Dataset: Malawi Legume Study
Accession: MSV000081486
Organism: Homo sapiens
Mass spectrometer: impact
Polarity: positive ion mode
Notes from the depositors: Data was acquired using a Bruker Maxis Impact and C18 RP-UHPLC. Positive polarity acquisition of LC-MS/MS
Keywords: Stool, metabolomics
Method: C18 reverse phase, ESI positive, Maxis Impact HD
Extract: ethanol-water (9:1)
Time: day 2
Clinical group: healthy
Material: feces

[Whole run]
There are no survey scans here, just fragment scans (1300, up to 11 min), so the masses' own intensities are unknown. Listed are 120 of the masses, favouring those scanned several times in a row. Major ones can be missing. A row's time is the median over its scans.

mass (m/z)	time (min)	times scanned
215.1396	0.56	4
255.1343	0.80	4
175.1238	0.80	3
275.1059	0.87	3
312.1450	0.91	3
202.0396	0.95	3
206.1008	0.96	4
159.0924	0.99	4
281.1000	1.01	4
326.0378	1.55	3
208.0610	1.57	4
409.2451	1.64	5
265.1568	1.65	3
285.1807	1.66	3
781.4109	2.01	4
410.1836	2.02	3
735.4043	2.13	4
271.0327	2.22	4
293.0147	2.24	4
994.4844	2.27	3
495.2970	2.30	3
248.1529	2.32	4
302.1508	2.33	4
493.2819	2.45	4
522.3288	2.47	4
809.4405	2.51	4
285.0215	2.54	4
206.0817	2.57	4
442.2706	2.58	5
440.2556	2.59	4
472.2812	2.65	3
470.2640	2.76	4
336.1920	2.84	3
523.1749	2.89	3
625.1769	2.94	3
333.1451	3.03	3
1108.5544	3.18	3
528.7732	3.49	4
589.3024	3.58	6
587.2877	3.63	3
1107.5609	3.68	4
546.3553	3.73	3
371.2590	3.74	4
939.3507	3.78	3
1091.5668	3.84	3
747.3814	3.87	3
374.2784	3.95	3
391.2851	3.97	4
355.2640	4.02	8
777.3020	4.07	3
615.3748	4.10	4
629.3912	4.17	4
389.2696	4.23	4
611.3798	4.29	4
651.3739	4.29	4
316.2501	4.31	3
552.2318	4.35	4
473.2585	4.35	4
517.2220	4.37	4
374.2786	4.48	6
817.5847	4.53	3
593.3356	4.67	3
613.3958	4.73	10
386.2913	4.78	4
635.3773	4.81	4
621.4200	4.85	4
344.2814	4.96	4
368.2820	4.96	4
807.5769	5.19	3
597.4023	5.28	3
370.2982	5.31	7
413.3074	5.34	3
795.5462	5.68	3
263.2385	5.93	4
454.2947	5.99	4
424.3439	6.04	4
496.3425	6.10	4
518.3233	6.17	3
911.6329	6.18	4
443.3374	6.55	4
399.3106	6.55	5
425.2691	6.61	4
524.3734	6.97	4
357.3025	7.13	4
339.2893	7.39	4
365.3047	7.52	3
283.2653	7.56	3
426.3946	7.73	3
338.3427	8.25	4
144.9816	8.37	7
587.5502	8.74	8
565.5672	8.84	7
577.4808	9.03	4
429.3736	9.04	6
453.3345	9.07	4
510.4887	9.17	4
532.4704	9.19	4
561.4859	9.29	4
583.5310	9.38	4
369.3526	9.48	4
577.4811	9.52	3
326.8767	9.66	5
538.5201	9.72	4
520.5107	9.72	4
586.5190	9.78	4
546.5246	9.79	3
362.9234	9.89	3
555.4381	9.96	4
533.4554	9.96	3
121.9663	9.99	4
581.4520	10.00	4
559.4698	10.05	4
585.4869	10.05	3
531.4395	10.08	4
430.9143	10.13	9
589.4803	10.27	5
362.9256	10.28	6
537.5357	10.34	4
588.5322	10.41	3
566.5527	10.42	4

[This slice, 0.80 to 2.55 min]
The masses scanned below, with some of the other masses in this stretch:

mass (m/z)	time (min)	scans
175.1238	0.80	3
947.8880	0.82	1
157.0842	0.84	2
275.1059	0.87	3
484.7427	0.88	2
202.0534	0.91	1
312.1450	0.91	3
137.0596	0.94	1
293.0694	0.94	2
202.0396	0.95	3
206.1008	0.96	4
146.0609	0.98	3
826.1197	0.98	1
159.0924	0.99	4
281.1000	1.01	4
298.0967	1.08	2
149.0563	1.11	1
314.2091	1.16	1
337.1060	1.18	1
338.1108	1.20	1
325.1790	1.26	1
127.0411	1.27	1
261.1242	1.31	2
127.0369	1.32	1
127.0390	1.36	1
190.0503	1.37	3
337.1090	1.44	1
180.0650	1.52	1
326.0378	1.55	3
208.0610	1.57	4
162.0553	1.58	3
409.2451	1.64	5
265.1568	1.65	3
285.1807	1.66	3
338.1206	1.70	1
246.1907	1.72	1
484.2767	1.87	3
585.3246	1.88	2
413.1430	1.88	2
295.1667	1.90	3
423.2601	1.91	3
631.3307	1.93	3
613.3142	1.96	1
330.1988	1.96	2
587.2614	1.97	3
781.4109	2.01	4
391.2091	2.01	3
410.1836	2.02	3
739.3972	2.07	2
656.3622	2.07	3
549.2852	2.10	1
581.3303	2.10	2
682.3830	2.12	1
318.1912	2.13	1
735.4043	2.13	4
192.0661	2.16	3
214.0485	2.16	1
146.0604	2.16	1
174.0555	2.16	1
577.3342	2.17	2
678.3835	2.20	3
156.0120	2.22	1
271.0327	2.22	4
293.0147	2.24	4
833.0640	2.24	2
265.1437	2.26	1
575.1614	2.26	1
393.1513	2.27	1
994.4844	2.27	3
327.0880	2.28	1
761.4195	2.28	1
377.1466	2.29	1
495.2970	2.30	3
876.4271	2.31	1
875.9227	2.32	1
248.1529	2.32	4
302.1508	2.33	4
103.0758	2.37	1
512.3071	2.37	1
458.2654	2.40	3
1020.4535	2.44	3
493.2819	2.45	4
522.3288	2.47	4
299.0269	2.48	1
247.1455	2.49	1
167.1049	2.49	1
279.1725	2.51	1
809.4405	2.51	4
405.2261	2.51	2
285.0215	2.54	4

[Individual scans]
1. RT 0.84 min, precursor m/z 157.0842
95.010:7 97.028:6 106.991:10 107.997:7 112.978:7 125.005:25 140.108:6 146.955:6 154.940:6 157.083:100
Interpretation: Ion formula probably C6H14NaO3+. The call may need more than this one scan.

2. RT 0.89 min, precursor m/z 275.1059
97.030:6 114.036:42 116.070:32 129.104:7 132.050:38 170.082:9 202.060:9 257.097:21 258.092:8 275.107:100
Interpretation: Ion formula probably C11H19N2O4S+. A better scan would help confirm this.

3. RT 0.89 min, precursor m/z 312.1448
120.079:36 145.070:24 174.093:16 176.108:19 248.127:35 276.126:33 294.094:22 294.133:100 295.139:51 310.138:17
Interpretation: Ion formula probably C15H22NO6+.
Peaks: 174.093 C11H12NO+; 176.108 C11H14NO+; 294.133 C15H20NO5+ loss of H2O

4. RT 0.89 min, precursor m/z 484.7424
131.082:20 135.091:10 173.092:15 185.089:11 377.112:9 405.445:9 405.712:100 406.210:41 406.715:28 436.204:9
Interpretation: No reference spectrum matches. No formula scored well. Low-mass fragments fit 173.092 C7H13N2O3+, 131.082 C5H11N2O2+.

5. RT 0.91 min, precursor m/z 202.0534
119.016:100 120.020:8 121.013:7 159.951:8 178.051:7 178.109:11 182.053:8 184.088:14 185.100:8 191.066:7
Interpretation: Ion formula probably C8H12NO3S+. A better scan would help confirm this.
Peaks: 119.016 C4H7O2S+ loss of C4H5NO

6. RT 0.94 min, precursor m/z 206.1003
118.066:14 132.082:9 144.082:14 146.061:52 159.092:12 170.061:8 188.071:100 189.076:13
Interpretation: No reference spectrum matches. No formula scored well. Low-mass fragments fit 144.082 C10H10N+, 132.082 C9H10N+, 118.066 C8H8N+.

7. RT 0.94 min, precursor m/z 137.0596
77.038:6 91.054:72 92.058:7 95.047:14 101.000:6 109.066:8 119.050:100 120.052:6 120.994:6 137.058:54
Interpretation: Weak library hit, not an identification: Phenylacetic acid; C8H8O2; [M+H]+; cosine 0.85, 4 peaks. Ranked ion formulas (unconfirmed): C8H9O2+ 0.95. The first would be C8H8O2 as [M+H]+. If C8H9O2+: fragment formulas: 119.050 C8H7O+, 109.066 C7H9O+, 91.054 C7H7+, 77.038 C6H5+. Neutral losses: H2O to 119.050, CH2O2 to 91.054.

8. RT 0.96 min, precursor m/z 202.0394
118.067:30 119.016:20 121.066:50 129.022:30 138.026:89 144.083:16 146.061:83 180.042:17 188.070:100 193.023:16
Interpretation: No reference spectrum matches. No formula scored well.

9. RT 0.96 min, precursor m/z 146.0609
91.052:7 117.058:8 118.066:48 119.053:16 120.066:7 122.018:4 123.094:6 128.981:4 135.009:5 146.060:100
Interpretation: Composition C9H8NO+; not identified further. Class: Indoles and derivatives. A better scan would help confirm this.
Peaks: 117.058 C8H7N+•; 118.066 C8H8N+ loss of CO; 146.060 C9H8NO+ (precursor)

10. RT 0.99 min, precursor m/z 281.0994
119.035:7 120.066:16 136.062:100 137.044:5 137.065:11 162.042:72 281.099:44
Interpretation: Tentatively 3-hydroxy-2-(7H-purin-6-ylcarbamoylamino)butanoic acid, CC(O)C(NC(=O)Nc1ncnc2nc[nH]c12)C(=O)O (C10H12N6O4, [M+H]+).
Peaks: 120.066 C4H10NO3+; 162.042 C6H4N5O+; 281.099 C10H13N6O4+ (precursor)
Ranked candidates for C10H12N6O4 [M+H]+: 3-hydroxy-2-(7H-purin-6-ylcarbamoylamino)butanoic acid, CC(O)C(NC(=O)Nc1ncnc2nc[nH]c12)C(=O)O (62%); not listed (38%)

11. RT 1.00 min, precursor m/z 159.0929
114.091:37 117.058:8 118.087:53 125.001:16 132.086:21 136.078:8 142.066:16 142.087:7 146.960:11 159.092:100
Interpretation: Composition C10H11N2+; not identified further. A better scan would help confirm this. Much of the strong signal is not assigned to this ion.

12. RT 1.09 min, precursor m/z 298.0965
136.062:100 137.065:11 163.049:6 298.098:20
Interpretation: Ion C11H16N5O3S+, likely [M+H]+ of C11H15N5O3S; structure open. A better scan would help confirm this.
Peaks: 136.062 C5H6N5+; 298.098 C11H16N5O3S+ (precursor)

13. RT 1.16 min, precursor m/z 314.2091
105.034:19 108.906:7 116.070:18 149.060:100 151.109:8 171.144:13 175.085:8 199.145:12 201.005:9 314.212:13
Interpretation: Ion formula probably C15H28N3O4+. The call may need more than this one scan.
Peaks: 105.034 C7H5O+; 116.070 C5H10NO2+; 149.060 C9H9O2+; 151.109 C5H15N2O3+; 199.145 C10H19N2O2+; 314.212 C15H28N3O4+ (precursor)
Ranked candidates for C15H27N3O4 [M+H]+: Val-Val-Pro, CC(C)C(N)C(=O)NC(C(=O)N1CCCC1C(=O)O)C(C)C (15%); not listed (85%)

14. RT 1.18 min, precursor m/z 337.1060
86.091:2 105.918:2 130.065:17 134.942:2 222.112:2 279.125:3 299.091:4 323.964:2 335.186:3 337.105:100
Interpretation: Composition C18H18NaO5+; not identified further. Another ion of the same compound would help confirm this.

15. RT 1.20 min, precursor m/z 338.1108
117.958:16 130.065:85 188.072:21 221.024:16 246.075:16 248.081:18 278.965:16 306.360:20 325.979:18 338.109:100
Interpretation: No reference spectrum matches. No formula scored well. Low-mass fragments fit 130.065 C9H8N+.

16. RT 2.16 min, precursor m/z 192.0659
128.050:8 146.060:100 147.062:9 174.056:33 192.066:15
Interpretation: Likely (2-oxo-2,3-dihydro-1H-indol-3-yl)acetic acid, O=C(O)CC1C(O)=Nc2ccccc21 (C10H9NO3, [M+H]+). Class: Indoles and derivatives.
Peaks: 128.050 C9H6N+ loss of CH2O2 + H2O; 146.060 C9H8NO+ loss of CH2O2; 174.056 C10H8NO2+ loss of H2O; 192.066 C10H10NO3+ (precursor)
Ranked candidates for C10H9NO3 [M+H]+: (2-oxo-2,3-dihydro-1H-indol-3-yl)acetic acid, O=C(O)CC1C(O)=Nc2ccccc21 (78%); 4-hydroxy-1,2-dihydroquinoline-2-carboxylic acid, O=C(O)C1C=C(O)c2ccccc2N1 (3%); not listed (19%)

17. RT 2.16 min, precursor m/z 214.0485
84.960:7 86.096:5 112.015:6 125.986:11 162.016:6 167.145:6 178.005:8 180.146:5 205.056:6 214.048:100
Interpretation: Elutes with scan 16, and the two masses fit one molecule, C10H9NO3, as [M+H]+ there and [M+Na]+ here. That would make the ion C10H9NNaO3+.

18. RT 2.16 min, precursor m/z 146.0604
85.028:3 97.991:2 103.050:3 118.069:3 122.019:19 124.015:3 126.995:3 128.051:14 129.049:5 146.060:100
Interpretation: Composition C9H8NO+; not identified further. A better scan would help confirm this.

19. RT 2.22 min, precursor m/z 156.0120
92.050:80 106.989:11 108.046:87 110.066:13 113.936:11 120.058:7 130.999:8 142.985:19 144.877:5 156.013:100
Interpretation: Likely Sulfanilic acid, Nc1ccc(S(=O)(=O)O)cc1 (C6H7NO3S, [M+H-H2O]+). A better scan would help confirm this.
Peaks: 92.050 C6H6N+ (*c1ccc(N)cc1); 108.046 C6H6NO+ loss of OS; 156.013 C6H6NO2S+ (precursor)
Ranked candidates for C6H7NO3S [M+H-H2O]+: Sulfanilic acid, Nc1ccc(S(=O)(=O)O)cc1 (72%); Aniline-2-sulfonic acid, Nc1ccccc1S(=O)(=O)O (3%); not listed (25%)

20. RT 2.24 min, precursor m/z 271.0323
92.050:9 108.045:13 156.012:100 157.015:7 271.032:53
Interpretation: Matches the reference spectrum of sulfamethizole. Formula C9H10N4O2S2, ion [M+H]+, structure Cc1nnc(NS(=O)(=O)c2ccc(N)cc2)s1.
Peaks: 92.050 C6H6N+ (*c1ccc(N)cc1); 108.045 C6H6NO+; 156.012 C6H6NO2S+ (*S(=O)(=O)c1ccc(N)cc1); 271.032 C9H11N4O2S2+ (precursor)

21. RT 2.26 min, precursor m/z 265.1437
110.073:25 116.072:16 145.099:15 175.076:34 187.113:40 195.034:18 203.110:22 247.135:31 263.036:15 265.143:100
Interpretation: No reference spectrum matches. No formula scored well.

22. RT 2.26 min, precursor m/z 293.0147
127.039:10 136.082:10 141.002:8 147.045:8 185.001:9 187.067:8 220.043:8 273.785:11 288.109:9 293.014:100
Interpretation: Elutes with scan 20, and together they fit one molecule, C9H10N4O2S2, as [M+H]+ there and [M+Na]+ here. That would make the ion C9H10N4NaO2S2+.

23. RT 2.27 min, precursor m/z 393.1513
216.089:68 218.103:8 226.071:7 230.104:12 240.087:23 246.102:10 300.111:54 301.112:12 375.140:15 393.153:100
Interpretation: Tentatively COC(=O)NC(C(=O)OC)C(O)Cc1c(C)nc2n(C)c3nc[nH]c3c(=O)n12 (C16H20N6O6, [M+H]+).
Peaks: 226.071 C10H12NO5+; 240.087 C11H14NO5+; 246.102 C13H14N2O3+•; 300.111 C14H14N5O3+ loss of C2H7NO3; 393.153 C16H21N6O6+ (precursor)
Ranked candidates for C16H20N6O6 [M+H]+: COC(=O)NC(C(=O)OC)C(O)Cc1c(C)nc2n(C)c3nc[nH]c3c(=O)n12 (62%); COC(=O)NC(CC(O)c1c(C)nc2n(C)c3nc[nH]c3c(=O)n12)C(=O)OC (in silico) (3%); not listed (35%)

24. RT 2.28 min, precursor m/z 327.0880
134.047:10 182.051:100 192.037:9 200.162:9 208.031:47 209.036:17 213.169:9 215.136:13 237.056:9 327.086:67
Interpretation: Ion formula probably C11H15N6O4S+.
Peaks: 134.047 C5H4N5+; 182.051 C6H8N5S+; 208.031 C9H8N2O2S+•; 237.056 C8H9N6OS+ loss of C3H6O3; 327.086 C11H15N6O4S+ (precursor)
Ranked candidates for C11H14N6O4S [M+H]+: CSc1nc(NC(=O)NC(C(=O)O)C(C)O)c2[nH]cnc2n1 (39%); not listed (61%)

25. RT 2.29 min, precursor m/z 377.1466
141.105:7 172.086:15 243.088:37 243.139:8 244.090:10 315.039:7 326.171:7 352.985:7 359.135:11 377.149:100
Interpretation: Tentatively Riboflavin, Cc1cc2nc3c(=O)[nH]c(=O)nc-3n(CC(O)C(O)C(O)CO)c2cc1C (C17H20N4O6, [M+H]+).

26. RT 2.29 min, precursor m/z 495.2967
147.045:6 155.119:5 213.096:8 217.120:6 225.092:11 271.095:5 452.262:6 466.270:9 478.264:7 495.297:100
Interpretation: Ion C28H39N4O4+, likely [M+H]+ of C28H38N4O4; structure open. A better scan would help confirm this.
Peaks: 147.045 C9H7O2+; 155.119 C8H15N2O+; 217.120 C9H17N2O4+; 225.092 C15H13O2+; 271.095 C14H13N3O3+•; 466.270 C27H36N3O4+ loss of CH3N

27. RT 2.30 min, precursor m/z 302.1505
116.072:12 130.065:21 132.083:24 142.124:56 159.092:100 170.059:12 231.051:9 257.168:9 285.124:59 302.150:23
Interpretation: [M+H]+ of C16H19N3O3; a weak lead is trp-pro, NC(Cc1c[nH]c2ccccc12)C(=O)N1CCCC1C(=O)O or something close to it. A better scan would help confirm this.
Peaks: 116.072 C5H10NO2+; 142.124 C8H16NO+; 159.092 C10H11N2+; 285.124 C16H17N2O3+ loss of NH3; 302.150 C16H20N3O3+ (precursor)
Ranked candidates for C16H19N3O3 [M+H]+: trp-pro, NC(Cc1c[nH]c2ccccc12)C(=O)N1CCCC1C(=O)O (40%); not listed (60%)

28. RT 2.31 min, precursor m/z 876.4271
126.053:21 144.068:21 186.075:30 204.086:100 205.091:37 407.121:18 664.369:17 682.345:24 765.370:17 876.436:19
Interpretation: Ion formula probably C41H66NO19+.
Peaks: 204.086 C8H14NO5+; 407.121 C16H23O12+; 682.345 C34H52NO13+; 765.370 C39H57O15+; 876.436 C41H66NO19+ (precursor)

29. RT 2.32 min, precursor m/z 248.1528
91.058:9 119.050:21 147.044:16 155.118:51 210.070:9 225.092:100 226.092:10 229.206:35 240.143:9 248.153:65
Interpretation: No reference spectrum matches. No formula scored well.

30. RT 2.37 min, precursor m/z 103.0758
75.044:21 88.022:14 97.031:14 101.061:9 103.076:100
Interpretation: Ion C5H11O2+, likely [M+H]+ of C5H10O2; structure open.

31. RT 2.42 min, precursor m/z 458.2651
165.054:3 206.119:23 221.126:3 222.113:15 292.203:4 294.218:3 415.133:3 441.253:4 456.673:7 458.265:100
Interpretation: Ion C25H36N3O5+, likely [M+H]+ of C25H35N3O5; structure open. Class: Phenols. A better scan would help confirm this.
Peaks: 165.054 C9H9O3+; 206.119 C12H16NO2+; 222.113 C12H16NO3+; 292.203 C16H26N3O2+; 294.218 C16H28N3O2+; 458.265 C25H36N3O5+ (precursor)
Ranked candidates for C25H35N3O5 [M+H]+: O=C(CCc1ccc(O)c(O)c1)NCCCCNCCCNC(=O)CCc1cccc(O)c1 (in silico) (14%); O=C(CCc1ccc(O)c(O)c1)NCCCCNCCCNC(=O)CCc1ccc(O)cc1 (in silico) (3%); not listed (83%)

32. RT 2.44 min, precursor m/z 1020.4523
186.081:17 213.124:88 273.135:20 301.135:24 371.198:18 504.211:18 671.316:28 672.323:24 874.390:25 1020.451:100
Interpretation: Ion formula probably C45H66N9O18+.
Peaks: 213.124 C10H17N2O3+; 1020.451 C45H66N9O18+ (precursor)

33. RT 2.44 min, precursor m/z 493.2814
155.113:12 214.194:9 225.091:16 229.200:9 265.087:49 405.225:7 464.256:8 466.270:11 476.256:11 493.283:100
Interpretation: [M+H]+ of C28H36N4O4; a weak lead is O=C1C2c3cc(ccc3OC2c2ccc(O)cc2)C2CC(O)=NCCCN1CCCCNCCCN2 or something close to it. A better scan would help confirm this.
Peaks: 225.091 C15H13O2+; 265.087 C17H13O3+; 464.256 C27H34N3O4+ loss of CH3N; 466.270 C27H36N3O4+ loss of HCN; 476.256 C28H34N3O4+ loss of NH3; 493.283 C28H37N4O4+ (precursor)
Ranked candidates for C28H36N4O4 [M+H]+: O=C1C2c3cc(ccc3OC2c2ccc(O)cc2)C2CC(O)=NCCCN1CCCCNCCCN2 (34%); O=C1CC2NCCCNCCCCN(CCCN1)C(=O)C1c3c(cccc32)OC1c1ccc(O)cc1 (10%); O=C1CC2NCCCNCCCCN(CCCN1)C(=O)C=Cc1ccc(O)c(c1)Oc1ccc2cc1 (5%); not listed (51%)

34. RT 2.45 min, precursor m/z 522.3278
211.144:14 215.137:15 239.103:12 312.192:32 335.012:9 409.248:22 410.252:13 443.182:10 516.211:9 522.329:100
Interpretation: Ion formula probably C26H44N5O6+. A better scan would help confirm this.

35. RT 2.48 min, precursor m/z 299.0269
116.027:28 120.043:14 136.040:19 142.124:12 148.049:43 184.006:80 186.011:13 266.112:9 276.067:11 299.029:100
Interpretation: Ion formula probably C10H11N4O3S2+.
Peaks: 120.043 C5H4N4+•; 136.040 C7H6NO2+; 184.006 C7H6NO3S+; 299.029 C10H11N4O3S2+ (precursor)

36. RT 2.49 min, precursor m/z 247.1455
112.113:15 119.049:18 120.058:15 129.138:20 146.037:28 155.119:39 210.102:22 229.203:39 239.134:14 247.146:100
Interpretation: Ion formula probably C14H19N2O2+. A better scan would help confirm this.
Peaks: 112.113 C7H14N+; 119.049 C8H7O+; 120.058 C8H8O+•; 146.037 C9H6O2+•; 155.119 C8H15N2O+ loss of C6H4O; 247.146 C14H19N2O2+ (precursor)

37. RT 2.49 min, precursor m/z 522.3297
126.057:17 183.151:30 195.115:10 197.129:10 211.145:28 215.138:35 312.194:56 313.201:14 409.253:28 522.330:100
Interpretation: Ion C26H44N5O6+, likely [M+H]+ of C26H43N5O6; structure open. Class: Polypeptides. A better scan would help confirm this.
Peaks: 197.129 C10H17N2O2+; 211.145 C11H19N2O2+; 522.330 C26H44N5O6+ (precursor)
Ranked candidates for C26H43N5O6 [M+H]+: CCC(C)C(N)C(=O)N1CCCC1C(=O)N1CCCC1C(=O)N1CCCC1C(=O)NC(C(=O)O)C(C)C (in silico) (8%); CC(C)CC(N)C(=O)N1CCCC1C(=O)N1CCCC1C(=O)N1CCCC1C(=O)NC(C(=O)O)C(C)C (in silico) (7%); not listed (85%)

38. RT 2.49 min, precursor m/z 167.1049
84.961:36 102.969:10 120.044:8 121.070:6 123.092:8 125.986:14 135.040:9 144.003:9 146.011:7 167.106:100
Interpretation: Reads as inorganic or metal-containing ion. A better scan would help confirm this.

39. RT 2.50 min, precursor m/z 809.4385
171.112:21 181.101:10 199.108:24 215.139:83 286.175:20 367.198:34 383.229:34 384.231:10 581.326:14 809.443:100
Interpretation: Ion formula probably C37H61N8O12+.
Peaks: 199.108 C9H15N2O3+; 215.139 C10H19N2O3+; 286.175 C11H22N6O3+•; 809.443 C37H61N8O12+ (precursor)

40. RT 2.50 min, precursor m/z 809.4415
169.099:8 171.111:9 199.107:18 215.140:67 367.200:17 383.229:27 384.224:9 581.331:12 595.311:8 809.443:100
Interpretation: Ion formula probably C37H61N8O12+.
Peaks: 199.107 C7H13N5O2+•; 215.140 C10H19N2O3+; 809.443 C37H61N8O12+ (precursor)

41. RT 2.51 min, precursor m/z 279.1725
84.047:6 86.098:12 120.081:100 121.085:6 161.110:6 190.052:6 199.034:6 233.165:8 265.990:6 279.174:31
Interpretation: Ion C15H23N2O3+, likely [M+H]+ of C15H22N2O3; structure open. Class: Carboxylic acids and derivatives.
Peaks: 86.098 C5H12N+; 120.081 C8H10N+; 233.165 C14H21N2O+ loss of CH2O2; 279.174 C15H23N2O3+ (precursor)

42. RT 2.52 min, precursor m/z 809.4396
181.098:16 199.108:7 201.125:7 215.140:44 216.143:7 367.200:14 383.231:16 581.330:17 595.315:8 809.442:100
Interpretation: Ion formula probably C37H61N8O12+.
Peaks: 181.098 C9H13N2O2+; 199.108 C9H15N2O3+; 201.125 C9H17N2O3+; 215.140 C10H19N2O3+; 595.315 C31H47O11+; 809.442 C37H61N8O12+ (precursor)

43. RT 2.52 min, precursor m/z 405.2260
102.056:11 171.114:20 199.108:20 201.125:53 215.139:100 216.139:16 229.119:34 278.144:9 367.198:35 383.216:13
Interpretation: Tentatively Tegtociclib, COCc1cc(C(=O)Nc2cc(C3CCC(OC(=O)NC(C)C)C3)[nH]n2)n(C)n1 (C19H28N6O4, [M+H]+).
Peaks: 102.056 C4H8NO2+; 171.114 C8H15N2O2+; 199.108 C9H15N2O3+; 201.125 C9H17N2O3+; 215.139 C10H19N2O3+; 216.139 C14H18NO+; 229.119 C10H17N2O4+

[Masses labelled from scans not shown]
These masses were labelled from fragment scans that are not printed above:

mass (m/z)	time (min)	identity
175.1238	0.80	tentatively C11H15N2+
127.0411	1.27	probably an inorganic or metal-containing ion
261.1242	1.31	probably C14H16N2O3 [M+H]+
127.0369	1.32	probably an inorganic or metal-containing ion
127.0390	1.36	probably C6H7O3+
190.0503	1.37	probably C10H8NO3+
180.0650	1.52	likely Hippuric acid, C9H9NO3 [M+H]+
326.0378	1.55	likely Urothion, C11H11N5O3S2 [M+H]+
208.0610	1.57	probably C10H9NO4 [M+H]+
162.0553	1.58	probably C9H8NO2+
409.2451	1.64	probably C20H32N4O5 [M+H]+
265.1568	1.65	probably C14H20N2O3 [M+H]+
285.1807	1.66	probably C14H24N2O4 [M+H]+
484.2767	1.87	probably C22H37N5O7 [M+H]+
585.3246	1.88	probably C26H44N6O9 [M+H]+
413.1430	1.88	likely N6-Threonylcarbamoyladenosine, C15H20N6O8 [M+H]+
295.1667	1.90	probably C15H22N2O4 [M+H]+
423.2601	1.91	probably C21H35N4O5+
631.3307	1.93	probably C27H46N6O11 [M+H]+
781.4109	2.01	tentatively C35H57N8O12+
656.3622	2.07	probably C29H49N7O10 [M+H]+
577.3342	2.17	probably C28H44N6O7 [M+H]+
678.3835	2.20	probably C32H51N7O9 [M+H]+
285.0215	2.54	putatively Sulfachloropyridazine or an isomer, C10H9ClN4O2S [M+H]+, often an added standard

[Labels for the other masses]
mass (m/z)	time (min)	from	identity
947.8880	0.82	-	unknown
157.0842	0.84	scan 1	tentatively C6H14NaO3+
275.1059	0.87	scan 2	tentatively C11H19N2O4S+
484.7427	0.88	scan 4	unknown
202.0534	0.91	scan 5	tentatively C8H12NO3S+
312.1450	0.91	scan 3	tentatively C15H22NO6+
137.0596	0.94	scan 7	unknown
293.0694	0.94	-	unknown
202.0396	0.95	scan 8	unknown
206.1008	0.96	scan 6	unknown
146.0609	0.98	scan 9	probably C9H8NO+
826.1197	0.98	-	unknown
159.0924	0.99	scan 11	probably C10H11N2+ (the spectrum may be mixed)
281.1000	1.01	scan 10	tentatively 3-hydroxy-2-(7H-purin-6-ylcarbamoylamino)butanoic acid, C10H12N6O4 [M+H]+
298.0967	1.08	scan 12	probably C11H15N5O3S [M+H]+
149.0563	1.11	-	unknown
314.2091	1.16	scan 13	tentatively C15H28N3O4+
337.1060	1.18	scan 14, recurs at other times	probably C18H18NaO5+ (perhaps background, or a peak's tail)
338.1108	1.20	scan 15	unknown
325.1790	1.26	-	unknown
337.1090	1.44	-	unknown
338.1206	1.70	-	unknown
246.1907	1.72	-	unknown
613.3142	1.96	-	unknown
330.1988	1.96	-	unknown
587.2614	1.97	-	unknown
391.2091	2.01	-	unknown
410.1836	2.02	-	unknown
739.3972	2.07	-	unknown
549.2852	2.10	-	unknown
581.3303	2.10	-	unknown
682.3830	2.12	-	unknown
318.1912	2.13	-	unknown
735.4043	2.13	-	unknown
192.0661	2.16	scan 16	likely (2-oxo-2,3-dihydro-1H-indol-3-yl)acetic acid, C10H9NO3 [M+H]+
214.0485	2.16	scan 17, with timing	probably [M+Na]+ of the molecule that gives 192.0661 (likely (2-oxo-2,3-dihydro-1H-indol-3-yl)acetic acid)
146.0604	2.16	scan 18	probably C9H8NO+
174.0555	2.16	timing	probably [M+H-H2O]+ of the molecule that gives 192.0661 (likely (2-oxo-2,3-dihydro-1H-indol-3-yl)acetic acid)
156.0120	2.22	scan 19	likely Sulfanilic acid, C6H7NO3S [M+H-H2O]+, usually a lab contaminant
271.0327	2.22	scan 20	putatively sulfamethizole, C9H10N4O2S2 [M+H]+, often an added standard
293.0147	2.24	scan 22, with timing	probably [M+Na]+ of the molecule that gives 271.0327 (putatively sulfamethizole), often an added standard
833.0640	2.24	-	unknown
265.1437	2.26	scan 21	unknown
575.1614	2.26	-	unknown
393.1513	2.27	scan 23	tentatively COC(=O)NC(C(=O)OC)C(O)Cc1c(C)nc2n(C)c3nc[nH]c3c(=O)n12, C16H20N6O6 [M+H]+
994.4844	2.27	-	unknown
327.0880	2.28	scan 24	tentatively C11H15N6O4S+
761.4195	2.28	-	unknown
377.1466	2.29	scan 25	tentatively Riboflavin, C17H20N4O6 [M+H]+
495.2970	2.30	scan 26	probably C28H38N4O4 [M+H]+
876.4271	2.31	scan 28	tentatively C41H66NO19+
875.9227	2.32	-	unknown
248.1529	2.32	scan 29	unknown
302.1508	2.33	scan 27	tentatively trp-pro or an isomer, C16H19N3O3 [M+H]+
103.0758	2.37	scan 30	probably C5H10O2 [M+H]+
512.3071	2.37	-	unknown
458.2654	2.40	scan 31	probably C25H35N3O5 [M+H]+
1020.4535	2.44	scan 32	tentatively C45H66N9O18+
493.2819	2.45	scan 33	tentatively O=C1C2c3cc(ccc3OC2c2ccc(O)cc2)C2CC(O)=NCCCN1CCCCNCCCN2 or an isomer, C28H36N4O4 [M+H]+
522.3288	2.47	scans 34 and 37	probably C26H43N5O6 [M+H]+
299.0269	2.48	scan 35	tentatively C10H11N4O3S2+
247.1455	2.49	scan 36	tentatively C14H19N2O2+
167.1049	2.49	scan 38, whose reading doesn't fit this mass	unknown
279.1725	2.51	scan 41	probably C15H22N2O3 [M+H]+
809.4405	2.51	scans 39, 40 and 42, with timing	tentatively C37H61N8O12+, though it may just be [2M+H]+ of the molecule that gives 405.2261 (tentatively Tegtociclib)
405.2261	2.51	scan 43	tentatively Tegtociclib, C19H28N6O4 [M+H]+

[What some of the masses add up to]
- At 2.16 min, 3 masses probably come from one molecule, likely (2-oxo-2,3-dihydro-1H-indol-3-yl)acetic acid (C10H9NO3): 192.0661 [M+H]+, 214.0485 [M+Na]+ and 174.0555 [M+H-H2O]+.
- At 2.22 min, 2 masses probably come from one molecule, putatively sulfamethizole (C9H10N4O2S2), often an added standard: 271.0327 [M+H]+ and 293.0147 [M+Na]+.